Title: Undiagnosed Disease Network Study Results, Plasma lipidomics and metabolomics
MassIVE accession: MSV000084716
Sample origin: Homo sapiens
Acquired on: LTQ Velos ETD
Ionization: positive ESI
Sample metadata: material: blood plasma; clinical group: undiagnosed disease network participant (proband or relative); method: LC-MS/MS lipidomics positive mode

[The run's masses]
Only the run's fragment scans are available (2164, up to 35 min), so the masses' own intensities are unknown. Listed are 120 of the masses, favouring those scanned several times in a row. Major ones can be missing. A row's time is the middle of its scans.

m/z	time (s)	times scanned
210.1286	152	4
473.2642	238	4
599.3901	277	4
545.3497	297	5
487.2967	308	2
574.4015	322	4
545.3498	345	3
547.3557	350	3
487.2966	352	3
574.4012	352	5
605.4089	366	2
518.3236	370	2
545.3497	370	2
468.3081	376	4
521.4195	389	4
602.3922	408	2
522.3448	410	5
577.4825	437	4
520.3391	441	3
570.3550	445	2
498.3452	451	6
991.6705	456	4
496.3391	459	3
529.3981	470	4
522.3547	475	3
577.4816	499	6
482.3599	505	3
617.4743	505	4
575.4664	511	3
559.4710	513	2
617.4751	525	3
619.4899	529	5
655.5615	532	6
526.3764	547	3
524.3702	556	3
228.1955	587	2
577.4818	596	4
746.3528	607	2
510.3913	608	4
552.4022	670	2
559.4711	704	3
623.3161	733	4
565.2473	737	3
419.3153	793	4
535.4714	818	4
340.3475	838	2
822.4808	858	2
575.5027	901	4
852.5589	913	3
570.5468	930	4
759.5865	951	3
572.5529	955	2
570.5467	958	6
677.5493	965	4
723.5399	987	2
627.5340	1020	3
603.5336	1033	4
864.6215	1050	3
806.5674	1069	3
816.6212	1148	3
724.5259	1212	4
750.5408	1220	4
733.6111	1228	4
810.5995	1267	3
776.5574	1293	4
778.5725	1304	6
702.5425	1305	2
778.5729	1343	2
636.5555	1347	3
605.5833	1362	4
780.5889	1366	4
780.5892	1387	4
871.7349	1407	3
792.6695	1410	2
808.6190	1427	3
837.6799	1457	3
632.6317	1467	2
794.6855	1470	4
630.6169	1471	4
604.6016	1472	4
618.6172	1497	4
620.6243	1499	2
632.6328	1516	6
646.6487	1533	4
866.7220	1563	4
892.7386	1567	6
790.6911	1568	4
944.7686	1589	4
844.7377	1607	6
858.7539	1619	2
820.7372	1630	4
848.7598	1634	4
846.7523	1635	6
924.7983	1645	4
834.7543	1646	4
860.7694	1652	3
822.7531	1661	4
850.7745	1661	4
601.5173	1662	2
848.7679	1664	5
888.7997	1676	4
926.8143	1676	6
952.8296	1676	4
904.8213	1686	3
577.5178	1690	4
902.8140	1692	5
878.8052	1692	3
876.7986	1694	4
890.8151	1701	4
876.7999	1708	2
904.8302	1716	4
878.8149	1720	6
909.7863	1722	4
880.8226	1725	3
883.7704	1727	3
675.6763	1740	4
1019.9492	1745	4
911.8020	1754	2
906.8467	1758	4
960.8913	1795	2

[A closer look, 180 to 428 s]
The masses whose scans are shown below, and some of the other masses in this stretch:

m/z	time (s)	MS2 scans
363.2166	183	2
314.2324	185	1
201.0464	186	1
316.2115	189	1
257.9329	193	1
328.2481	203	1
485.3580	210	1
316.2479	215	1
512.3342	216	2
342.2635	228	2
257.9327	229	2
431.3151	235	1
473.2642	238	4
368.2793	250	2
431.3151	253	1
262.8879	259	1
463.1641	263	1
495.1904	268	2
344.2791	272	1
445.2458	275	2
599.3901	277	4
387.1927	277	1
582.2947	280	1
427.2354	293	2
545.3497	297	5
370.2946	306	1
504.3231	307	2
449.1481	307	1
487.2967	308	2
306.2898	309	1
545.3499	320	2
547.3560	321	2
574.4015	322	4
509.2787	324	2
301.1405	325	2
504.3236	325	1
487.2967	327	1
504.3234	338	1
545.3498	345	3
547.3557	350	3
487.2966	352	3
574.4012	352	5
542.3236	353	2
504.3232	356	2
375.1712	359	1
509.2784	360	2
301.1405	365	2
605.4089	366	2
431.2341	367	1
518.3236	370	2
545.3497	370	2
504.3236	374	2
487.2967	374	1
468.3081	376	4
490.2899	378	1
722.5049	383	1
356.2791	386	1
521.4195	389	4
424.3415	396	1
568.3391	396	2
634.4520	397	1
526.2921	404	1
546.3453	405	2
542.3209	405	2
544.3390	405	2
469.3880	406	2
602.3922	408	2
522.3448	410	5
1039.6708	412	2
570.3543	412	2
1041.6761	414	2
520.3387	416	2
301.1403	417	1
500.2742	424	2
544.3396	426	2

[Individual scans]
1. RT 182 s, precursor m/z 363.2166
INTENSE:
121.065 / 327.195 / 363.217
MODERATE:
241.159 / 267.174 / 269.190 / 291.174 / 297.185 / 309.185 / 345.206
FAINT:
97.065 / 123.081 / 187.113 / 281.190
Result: [M+H]+ of Hydrocortisone (C21H30O5); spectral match. CC12CCC(=O)C=C1CCC1C2C(O)CC2(C)C1CCC2(O)C(=O)CO.
Assigned peaks:
  97.065 = C6H9O+
  121.065 = C8H9O+
  123.081 = C8H11O+
  187.113 = C13H15O+
  241.159 = C17H21O+
  267.174 = C19H23O+
  269.190 = C19H25O+ loss of C2H6O4
  281.190 = C20H25O+
  291.174 = C21H23O+
  297.185 = C20H25O2+
  309.185 = C21H25O2+ loss of 3 H2O
  327.195 = C21H27O3+ loss of 2 H2O
  345.206 = C21H29O4+ loss of H2O
  363.217 = C21H31O5+ (precursor)

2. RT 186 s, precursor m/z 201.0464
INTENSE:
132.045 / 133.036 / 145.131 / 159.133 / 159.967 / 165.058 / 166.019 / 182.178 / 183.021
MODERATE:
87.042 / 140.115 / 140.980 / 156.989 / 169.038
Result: The ion is C13H10Cl+. A better scan would help confirm this. Much of the strong signal is not assigned to this ion.

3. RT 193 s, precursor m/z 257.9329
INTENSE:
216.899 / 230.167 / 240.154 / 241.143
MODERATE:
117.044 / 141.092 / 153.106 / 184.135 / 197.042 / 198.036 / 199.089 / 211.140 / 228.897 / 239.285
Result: No confident match or formula.

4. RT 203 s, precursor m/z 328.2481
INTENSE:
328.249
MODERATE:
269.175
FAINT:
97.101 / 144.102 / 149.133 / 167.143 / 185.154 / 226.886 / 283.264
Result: The ion is C18H34NO4+. Confidence 1.00.
Assigned peaks:
  144.102 = C7H14NO2+
  149.133 = C11H17+
  167.143 = C11H19O+
  269.175 = C15H25O4+ loss of C3H9N
  328.249 = C18H34NO4+ (precursor)

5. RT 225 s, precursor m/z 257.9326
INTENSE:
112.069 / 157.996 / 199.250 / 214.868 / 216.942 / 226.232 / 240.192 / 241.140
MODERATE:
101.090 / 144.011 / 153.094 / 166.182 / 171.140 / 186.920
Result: Not annotated.

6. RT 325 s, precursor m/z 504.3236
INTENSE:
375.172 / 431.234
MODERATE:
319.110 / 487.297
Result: Tentative composition C29H47NO4P+. Confidence 0.59.
Possible structures for C29H43O4P [M+NH4]+ (probability):
  CC(C)(C)c1cc2c(c(C(C)(C)C)c1)OP(=O)(O)Oc1c(cc(C(C)(C)C)cc1C(C)(C)C)C2 0.47
  something else 0.53
Assigned peaks:
  319.110 = C17H20O4P+
  375.172 = C21H28O4P+
  431.234 = C25H36O4P+ loss of C4H11N
  487.297 = C29H44O4P+ loss of NH3

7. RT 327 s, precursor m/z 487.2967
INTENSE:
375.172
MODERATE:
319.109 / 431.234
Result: Tentatively CC(C)(C)c1cc2c(c(C(C)(C)C)c1)OP(=O)(O)Oc1c(cc(C(C)(C)C)cc1C(C)(C)C)C2 (C29H43O4P, [M+H]+). Confidence 0.54.
Possible structures for C29H43O4P [M+H]+ (probability):
  CC(C)(C)c1cc2c(c(C(C)(C)C)c1)OP(=O)(O)Oc1c(cc(C(C)(C)C)cc1C(C)(C)C)C2 0.54
  CC(C)(C)c1ccc2c(C(C)(C)C)c1Cc1c(C(C)(C)C)ccc(c1C(C)(C)C)OP(=O)(O)O2 0.04
  COP1(=O)Oc2c(cc(C(C)(C)C)cc2C(C)(C)C)-c2cc(C(C)(C)C)cc(C(C)(C)C)c2O1 0.04
  CC(C)(C)c1cc2c(c(C(C)(C)C)c1)Cc1c(cc(C(C)(C)C)cc1C(C)(C)C)OP(=O)(O)O2 0.04
  something else 0.34
Assigned peaks:
  319.109 = C17H20O4P+
  375.172 = C21H28O4P+
  431.234 = C25H36O4P+ loss of C4H8

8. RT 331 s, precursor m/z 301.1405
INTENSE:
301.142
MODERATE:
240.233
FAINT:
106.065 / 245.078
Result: Tentative composition C16H22NaO4+.

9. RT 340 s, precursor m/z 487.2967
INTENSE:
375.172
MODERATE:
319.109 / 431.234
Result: Tentatively CC(C)(C)c1cc2c(c(C(C)(C)C)c1)OP(=O)(O)Oc1c(cc(C(C)(C)C)cc1C(C)(C)C)C2 (C29H43O4P, [M+H]+). Confidence 0.54. Class: Organic phosphoric acids and derivatives.
Possible structures for C29H43O4P [M+H]+ (probability):
  CC(C)(C)c1cc2c(c(C(C)(C)C)c1)OP(=O)(O)Oc1c(cc(C(C)(C)C)cc1C(C)(C)C)C2 0.54
  CC(C)(C)c1ccc2c(C(C)(C)C)c1Cc1c(C(C)(C)C)ccc(c1C(C)(C)C)OP(=O)(O)O2 0.04
  COP1(=O)Oc2c(cc(C(C)(C)C)cc2C(C)(C)C)-c2cc(C(C)(C)C)cc(C(C)(C)C)c2O1 0.04
  CC(C)(C)c1cc2c(c(C(C)(C)C)c1)Cc1c(cc(C(C)(C)C)cc1C(C)(C)C)OP(=O)(O)O2 0.04
  something else 0.34
Assigned peaks:
  319.109 = C17H20O4P+
  375.172 = C21H28O4P+
  431.234 = C25H36O4P+ loss of C4H8

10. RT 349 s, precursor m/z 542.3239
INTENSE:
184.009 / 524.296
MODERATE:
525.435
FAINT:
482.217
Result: The ion is C28H49NO7P+. A better scan would help confirm this. Much of the strong signal is not assigned to this ion.

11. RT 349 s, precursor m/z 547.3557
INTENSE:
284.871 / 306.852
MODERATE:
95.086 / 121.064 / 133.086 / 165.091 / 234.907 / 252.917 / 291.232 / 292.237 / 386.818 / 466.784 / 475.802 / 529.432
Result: Fragments with one fitting formula: 133.086 C6H13O3+, 95.086 C7H11+.

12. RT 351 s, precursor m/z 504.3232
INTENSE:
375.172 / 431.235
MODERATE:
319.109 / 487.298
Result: Comes out with scan 9, and together they fit one molecule, C29H43O4P, as [M+H]+ there and [M+NH4]+ here. The ion is then C29H47NO4P+.
Possible structures for C29H43O4P [M+NH4]+ (probability):
  CC(C)(C)c1cc2c(c(C(C)(C)C)c1)OP(=O)(O)Oc1c(cc(C(C)(C)C)cc1C(C)(C)C)C2 0.47
  something else 0.53
Assigned peaks:
  319.109 = C17H20O4P+
  375.172 = C21H28O4P+
  431.235 = C25H36O4P+ loss of C4H11N
  487.298 = C29H44O4P+ loss of NH3

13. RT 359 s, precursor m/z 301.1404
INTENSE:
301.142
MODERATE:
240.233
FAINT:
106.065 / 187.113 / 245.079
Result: Tentative composition C16H22NaO4+.

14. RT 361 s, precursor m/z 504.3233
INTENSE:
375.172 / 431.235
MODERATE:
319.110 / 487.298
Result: This mass peaks at the same time as that of scan 9, and together they fit one molecule, C29H43O4P, as [M+H]+ there and [M+NH4]+ here. So this ion is probably C29H47NO4P+.
Possible structures for C29H43O4P [M+NH4]+ (probability):
  CC(C)(C)c1cc2c(c(C(C)(C)C)c1)OP(=O)(O)Oc1c(cc(C(C)(C)C)cc1C(C)(C)C)C2 0.47
  something else 0.53
Assigned peaks:
  319.110 = C17H20O4P+
  375.172 = C21H28O4P+
  431.235 = C25H36O4P+ loss of C4H11N
  487.298 = C29H44O4P+ loss of NH3

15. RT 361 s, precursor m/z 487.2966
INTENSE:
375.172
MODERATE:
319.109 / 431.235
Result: Tentatively CC(C)(C)c1cc2c(c(C(C)(C)C)c1)OP(=O)(O)Oc1c(cc(C(C)(C)C)cc1C(C)(C)C)C2 (C29H43O4P, [M+H]+). Confidence 0.54.
Possible structures for C29H43O4P [M+H]+ (probability):
  CC(C)(C)c1cc2c(c(C(C)(C)C)c1)OP(=O)(O)Oc1c(cc(C(C)(C)C)cc1C(C)(C)C)C2 0.54
  CC(C)(C)c1ccc2c(C(C)(C)C)c1Cc1c(C(C)(C)C)ccc(c1C(C)(C)C)OP(=O)(O)O2 0.04
  COP1(=O)Oc2c(cc(C(C)(C)C)cc2C(C)(C)C)-c2cc(C(C)(C)C)cc(C(C)(C)C)c2O1 0.04
  CC(C)(C)c1cc2c(c(C(C)(C)C)c1)Cc1c(cc(C(C)(C)C)cc1C(C)(C)C)OP(=O)(O)O2 0.04
  something else 0.34
Assigned peaks:
  319.109 = C17H20O4P+
  375.172 = C21H28O4P+
  431.235 = C25H36O4P+ loss of C4H8

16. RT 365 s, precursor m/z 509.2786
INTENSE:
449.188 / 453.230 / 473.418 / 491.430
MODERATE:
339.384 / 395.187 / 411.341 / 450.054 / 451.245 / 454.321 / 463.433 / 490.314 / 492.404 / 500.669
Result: The ion is C29H43NaO4P+. This ion alone may not settle the call. Much of the strong signal is not assigned to this ion.

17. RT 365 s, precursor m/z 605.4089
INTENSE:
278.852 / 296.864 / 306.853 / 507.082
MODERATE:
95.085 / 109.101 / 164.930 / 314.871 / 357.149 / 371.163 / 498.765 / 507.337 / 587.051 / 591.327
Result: Fragments with one fitting formula: 109.101 C8H13+, 95.085 C7H11+.

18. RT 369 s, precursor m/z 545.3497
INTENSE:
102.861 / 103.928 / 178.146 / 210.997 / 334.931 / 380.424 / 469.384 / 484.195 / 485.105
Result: Tentative composition C31H50N2O4P+. This ion alone may not settle the call.

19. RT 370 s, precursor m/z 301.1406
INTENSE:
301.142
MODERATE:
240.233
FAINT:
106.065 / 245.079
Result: Tentative composition C16H22NaO4+.

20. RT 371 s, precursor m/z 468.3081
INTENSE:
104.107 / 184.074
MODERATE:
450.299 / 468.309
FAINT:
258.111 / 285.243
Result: [M+H]+ of LPC 14:0, C22H46NO7P (rule-based lipid annotation).
Assigned peaks:
  104.107 = C5H14NO+
  184.074 = C5H15NO4P+
  285.243 = C17H33O3+
  450.299 = C22H45NO6P+ loss of H2O
  468.309 = C22H47NO7P+ (precursor)

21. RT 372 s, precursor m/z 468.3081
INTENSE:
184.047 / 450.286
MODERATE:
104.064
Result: The ion is C22H47NO7P+. A better scan would help confirm this. Much of the strong signal is not assigned to this ion.

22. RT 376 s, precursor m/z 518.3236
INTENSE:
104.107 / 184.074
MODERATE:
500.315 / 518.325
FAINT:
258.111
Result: Fragments are those of a lysophosphatidylcholine. Mass fits LPC 18:3, C26H48NO7P, as [M+H]+.
Assigned peaks:
  104.107 = C5H14NO+
  184.074 = C5H15NO4P+
  500.315 = C26H47NO6P+ loss of H2O
  518.325 = C26H49NO7P+ (precursor)

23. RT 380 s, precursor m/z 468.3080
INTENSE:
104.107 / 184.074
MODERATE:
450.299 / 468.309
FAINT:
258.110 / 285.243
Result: LPC 14:0, C22H46NO7P, [M+H]+; lysophosphatidylcholine by its class-specific fragments.
Assigned peaks:
  104.107 = C5H14NO+
  184.074 = C5H15NO4P+
  450.299 = C22H45NO6P+ loss of H2O
  468.309 = C22H47NO7P+ (precursor)

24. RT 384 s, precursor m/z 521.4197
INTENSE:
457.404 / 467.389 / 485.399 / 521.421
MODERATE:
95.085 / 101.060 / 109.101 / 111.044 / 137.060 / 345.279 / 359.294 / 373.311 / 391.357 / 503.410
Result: Tentative composition C32H57O5+. Confidence 0.89.
Assigned peaks:
  95.085 = C7H11+
  101.060 = C5H9O2+
  109.101 = C8H13+
  111.044 = C6H7O2+
  137.060 = C8H9O2+
  345.279 = C23H37O2+
  359.294 = C24H39O2+
  373.311 = C25H41O2+
  391.357 = C26H47O2+
  457.404 = C31H53O2+ loss of CH2O2 + H2O
  467.389 = C32H51O2+ loss of 3 H2O
  485.399 = C32H53O3+ loss of 2 H2O
  503.410 = C32H55O4+ loss of H2O
  521.421 = C32H57O5+ (precursor)

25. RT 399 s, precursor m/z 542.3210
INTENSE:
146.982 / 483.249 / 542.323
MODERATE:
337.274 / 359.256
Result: C26H50NNaO7P+; most likely C26H50NO7P as [M+Na]+. No structure assigned. Confidence 0.96.
Assigned peaks:
  146.982 = C2H5NaO4P+
  337.274 = C21H37O3+
  359.256 = C21H36NaO3+
  483.249 = C23H41NaO7P+ loss of C3H9N
  542.323 = C26H50NNaO7P+ (precursor)

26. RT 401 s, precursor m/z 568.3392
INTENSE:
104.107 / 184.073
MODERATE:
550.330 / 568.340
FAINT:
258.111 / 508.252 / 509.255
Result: Level 3: LPC 22:6 | C30H50NO7P | [M+H]+. The chain is known only by its carbons and double bonds.
Assigned peaks:
  104.107 = C5H14NO+
  184.073 = C5H15NO4P+
  550.330 = C30H49NO6P+ loss of H2O
  568.340 = C30H51NO7P+ (precursor)

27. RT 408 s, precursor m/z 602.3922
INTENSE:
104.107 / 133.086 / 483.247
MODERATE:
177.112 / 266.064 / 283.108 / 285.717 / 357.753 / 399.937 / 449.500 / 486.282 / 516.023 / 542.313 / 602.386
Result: Fragments with one fitting formula: 133.086 C6H13O3+, 104.107 C5H14NO+.

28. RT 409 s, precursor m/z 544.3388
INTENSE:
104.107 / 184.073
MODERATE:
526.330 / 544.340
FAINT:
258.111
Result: Fragments are those of a lysophosphatidylcholine. Mass fits LPC 20:4, C28H50NO7P, as [M+H]+. The chain is known only by its carbons and double bonds.
Assigned peaks:
  104.107 = C5H14NO+
  184.073 = C5H15NO4P+
  526.330 = C28H49NO6P+ loss of H2O
  544.340 = C28H51NO7P+ (precursor)

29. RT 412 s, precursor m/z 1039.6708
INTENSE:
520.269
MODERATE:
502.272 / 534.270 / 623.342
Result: Tentative composition C52H101N2O14P2+. A better scan would help confirm this. Much of the strong signal is not assigned to this ion.

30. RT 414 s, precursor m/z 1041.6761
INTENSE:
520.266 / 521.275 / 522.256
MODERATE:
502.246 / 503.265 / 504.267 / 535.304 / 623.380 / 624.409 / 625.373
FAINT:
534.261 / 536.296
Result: Tentative composition C52H101N2O14P2+. The selected precursor is its M+2 isotope peak.

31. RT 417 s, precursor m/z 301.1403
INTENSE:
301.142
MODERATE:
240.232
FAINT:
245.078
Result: Tentative composition C16H22NaO4+. A better scan would help confirm this.

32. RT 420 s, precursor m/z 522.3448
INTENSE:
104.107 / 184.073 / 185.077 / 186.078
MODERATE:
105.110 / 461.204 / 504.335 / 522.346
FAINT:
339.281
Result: Neutral losses: H2O to 504.335. Fragments with one fitting formula: 104.107 C5H14NO+.

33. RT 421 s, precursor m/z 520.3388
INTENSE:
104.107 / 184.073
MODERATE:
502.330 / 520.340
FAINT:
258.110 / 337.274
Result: lysophosphatidylcholine; LPC 18:2; C26H50NO7P; [M+H]+.
Assigned peaks:
  104.107 = C5H14NO+
  184.073 = C5H15NO4P+
  502.330 = C26H49NO6P+ loss of H2O
  520.340 = C26H51NO7P+ (precursor)

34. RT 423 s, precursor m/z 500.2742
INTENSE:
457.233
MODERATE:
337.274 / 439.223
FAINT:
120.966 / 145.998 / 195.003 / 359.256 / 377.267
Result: Tentatively the lipid LPE 18:2 (C23H44NO7P, [M+Na]+). Confidence 0.53.
Assigned peaks:
  337.274 = C21H37O3+
  439.223 = C21H37NaO6P+ loss of C2H7NO
  457.233 = C21H39NaO7P+ loss of C2H5N

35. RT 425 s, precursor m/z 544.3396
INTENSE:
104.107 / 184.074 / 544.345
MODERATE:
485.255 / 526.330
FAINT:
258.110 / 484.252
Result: lysophosphatidylcholine; LPC 20:4; C28H50NO7P; [M+H]+.
Assigned peaks:
  104.107 = C5H14NO+
  184.074 = C5H15NO4P+
  526.330 = C28H49NO6P+ loss of H2O
  544.345 = C28H51NO7P+ (precursor)

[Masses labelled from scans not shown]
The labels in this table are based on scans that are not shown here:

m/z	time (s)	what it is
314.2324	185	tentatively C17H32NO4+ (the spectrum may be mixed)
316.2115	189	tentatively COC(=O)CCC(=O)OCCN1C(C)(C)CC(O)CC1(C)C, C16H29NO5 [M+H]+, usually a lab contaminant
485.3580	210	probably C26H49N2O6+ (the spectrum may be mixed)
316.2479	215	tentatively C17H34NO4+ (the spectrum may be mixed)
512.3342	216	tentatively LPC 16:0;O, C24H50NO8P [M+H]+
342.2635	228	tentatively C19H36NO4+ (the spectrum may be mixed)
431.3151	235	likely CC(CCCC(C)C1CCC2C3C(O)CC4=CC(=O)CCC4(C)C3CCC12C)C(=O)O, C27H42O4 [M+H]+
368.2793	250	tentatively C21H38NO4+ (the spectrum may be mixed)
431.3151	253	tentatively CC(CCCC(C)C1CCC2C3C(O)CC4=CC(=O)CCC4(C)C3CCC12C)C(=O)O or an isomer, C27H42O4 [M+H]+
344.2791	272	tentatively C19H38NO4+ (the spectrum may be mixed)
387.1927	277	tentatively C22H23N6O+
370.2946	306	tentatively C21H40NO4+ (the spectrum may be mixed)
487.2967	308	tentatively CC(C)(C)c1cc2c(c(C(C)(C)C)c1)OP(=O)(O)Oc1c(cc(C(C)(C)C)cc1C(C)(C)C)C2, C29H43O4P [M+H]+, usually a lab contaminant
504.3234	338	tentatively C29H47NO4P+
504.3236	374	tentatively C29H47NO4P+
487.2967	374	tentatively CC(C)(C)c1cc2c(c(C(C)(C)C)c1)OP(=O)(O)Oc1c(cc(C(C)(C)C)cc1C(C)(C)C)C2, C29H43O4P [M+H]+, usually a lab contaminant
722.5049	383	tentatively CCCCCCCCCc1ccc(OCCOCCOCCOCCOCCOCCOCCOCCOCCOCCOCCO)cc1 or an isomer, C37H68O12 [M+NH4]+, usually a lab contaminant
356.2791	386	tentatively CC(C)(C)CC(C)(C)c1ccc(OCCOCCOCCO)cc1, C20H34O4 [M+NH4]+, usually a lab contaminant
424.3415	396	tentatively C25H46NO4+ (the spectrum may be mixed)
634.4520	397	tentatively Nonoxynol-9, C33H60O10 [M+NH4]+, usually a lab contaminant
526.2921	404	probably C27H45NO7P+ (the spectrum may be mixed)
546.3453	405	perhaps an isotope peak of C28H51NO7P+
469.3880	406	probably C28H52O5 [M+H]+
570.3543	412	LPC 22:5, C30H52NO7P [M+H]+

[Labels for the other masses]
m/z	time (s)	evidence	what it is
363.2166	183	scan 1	putatively Hydrocortisone, C21H30O5 [M+H]+
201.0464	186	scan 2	probably C13H10Cl+ (the spectrum may be mixed)
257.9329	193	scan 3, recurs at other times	unknown (perhaps background, or a peak's tail)
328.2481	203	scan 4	C18H34NO4+
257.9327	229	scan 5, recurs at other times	unknown (perhaps background, or a peak's tail)
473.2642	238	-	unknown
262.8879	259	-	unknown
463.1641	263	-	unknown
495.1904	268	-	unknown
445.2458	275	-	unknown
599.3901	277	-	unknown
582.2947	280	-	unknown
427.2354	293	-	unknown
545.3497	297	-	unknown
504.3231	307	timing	probably [M+NH4]+ of the molecule that gives 487.2967 (C29H43O4P), usually a lab contaminant
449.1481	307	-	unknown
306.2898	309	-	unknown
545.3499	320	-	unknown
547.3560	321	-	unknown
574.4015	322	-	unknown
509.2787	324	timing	probably [M+Na]+ of the molecule that gives 487.2967 (C29H43O4P), usually a lab contaminant
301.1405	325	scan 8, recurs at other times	tentatively C16H22NaO4+ (perhaps background, or a peak's tail)
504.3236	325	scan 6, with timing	probably [M+NH4]+ of the molecule that gives 487.2967 (C29H43O4P), usually a lab contaminant
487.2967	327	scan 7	tentatively CC(C)(C)c1cc2c(c(C(C)(C)C)c1)OP(=O)(O)Oc1c(cc(C(C)(C)C)cc1C(C)(C)C)C2, C29H43O4P [M+H]+, usually a lab contaminant
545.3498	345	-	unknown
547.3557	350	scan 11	unknown
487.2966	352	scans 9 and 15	tentatively CC(C)(C)c1cc2c(c(C(C)(C)C)c1)OP(=O)(O)Oc1c(cc(C(C)(C)C)cc1C(C)(C)C)C2, C29H43O4P [M+H]+, usually a lab contaminant
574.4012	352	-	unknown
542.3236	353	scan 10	probably C28H49NO7P+ (the spectrum may be mixed)
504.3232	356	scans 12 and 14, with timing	probably [M+NH4]+ of the molecule that gives 487.2966 (C29H43O4P), usually a lab contaminant
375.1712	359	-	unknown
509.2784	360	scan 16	probably C29H43NaO4P+ (the spectrum may be mixed)
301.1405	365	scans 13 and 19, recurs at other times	tentatively C16H22NaO4+ (perhaps background, or a peak's tail)
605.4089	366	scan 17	unknown
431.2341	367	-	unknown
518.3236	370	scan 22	LPC 18:3, C26H48NO7P [M+H]+
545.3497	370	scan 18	tentatively C31H50N2O4P+
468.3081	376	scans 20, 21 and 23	LPC 14:0, C22H46NO7P [M+H]+
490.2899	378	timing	probably [M+Na]+ of the molecule that gives 468.3081 (LPC 14:0)
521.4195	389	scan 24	tentatively C32H57O5+
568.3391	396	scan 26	LPC 22:6, C30H50NO7P [M+H]+
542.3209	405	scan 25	probably C26H50NO7P [M+Na]+
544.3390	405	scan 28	LPC 20:4, C28H50NO7P [M+H]+
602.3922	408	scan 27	unknown
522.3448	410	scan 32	unknown
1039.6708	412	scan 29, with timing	probably [2M+H]+ of the molecule that gives 520.3387 (LPC 18:2)
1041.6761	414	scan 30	perhaps an isotope peak of C52H101N2O14P2+
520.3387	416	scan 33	LPC 18:2, C26H50NO7P [M+H]+
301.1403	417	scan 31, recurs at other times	tentatively C16H22NaO4+ (perhaps background, or a peak's tail)
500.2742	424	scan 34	tentatively LPE 18:2, C23H44NO7P [M+Na]+
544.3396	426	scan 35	LPC 20:4, C28H50NO7P [M+H]+

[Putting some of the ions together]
- At 308 s, 2 masses probably come from one molecule, tentatively CC(C)(C)c1cc2c(c(C(C)(C)C)c1)OP(=O)(O)Oc1c(cc(C(C)(C)C)cc1C(C)(C)C)C2 (C29H43O4P), usually a lab contaminant: 487.2967 [M+H]+ and 504.3231 [M+NH4]+.
- At 327 s, 3 masses probably come from one molecule, tentatively CC(C)(C)c1cc2c(c(C(C)(C)C)c1)OP(=O)(O)Oc1c(cc(C(C)(C)C)cc1C(C)(C)C)C2 (C29H43O4P), usually a lab contaminant: 487.2967 [M+H]+, 509.2787 [M+Na]+ and 504.3236 [M+NH4]+.
- At 352 s, 2 masses probably come from one molecule, tentatively CC(C)(C)c1cc2c(c(C(C)(C)C)c1)OP(=O)(O)Oc1c(cc(C(C)(C)C)cc1C(C)(C)C)C2 (C29H43O4P), usually a lab contaminant: 487.2966 [M+H]+ and 504.3232 [M+NH4]+.
- At 376 s, 2 masses probably come from one molecule, LPC 14:0 (C22H46NO7P): 468.3081 [M+H]+ and 490.2899 [M+Na]+.
- At 416 s, 2 masses probably come from one molecule, LPC 18:2 (C26H50NO7P): 520.3387 [M+H]+ and 1039.6708 [2M+H]+.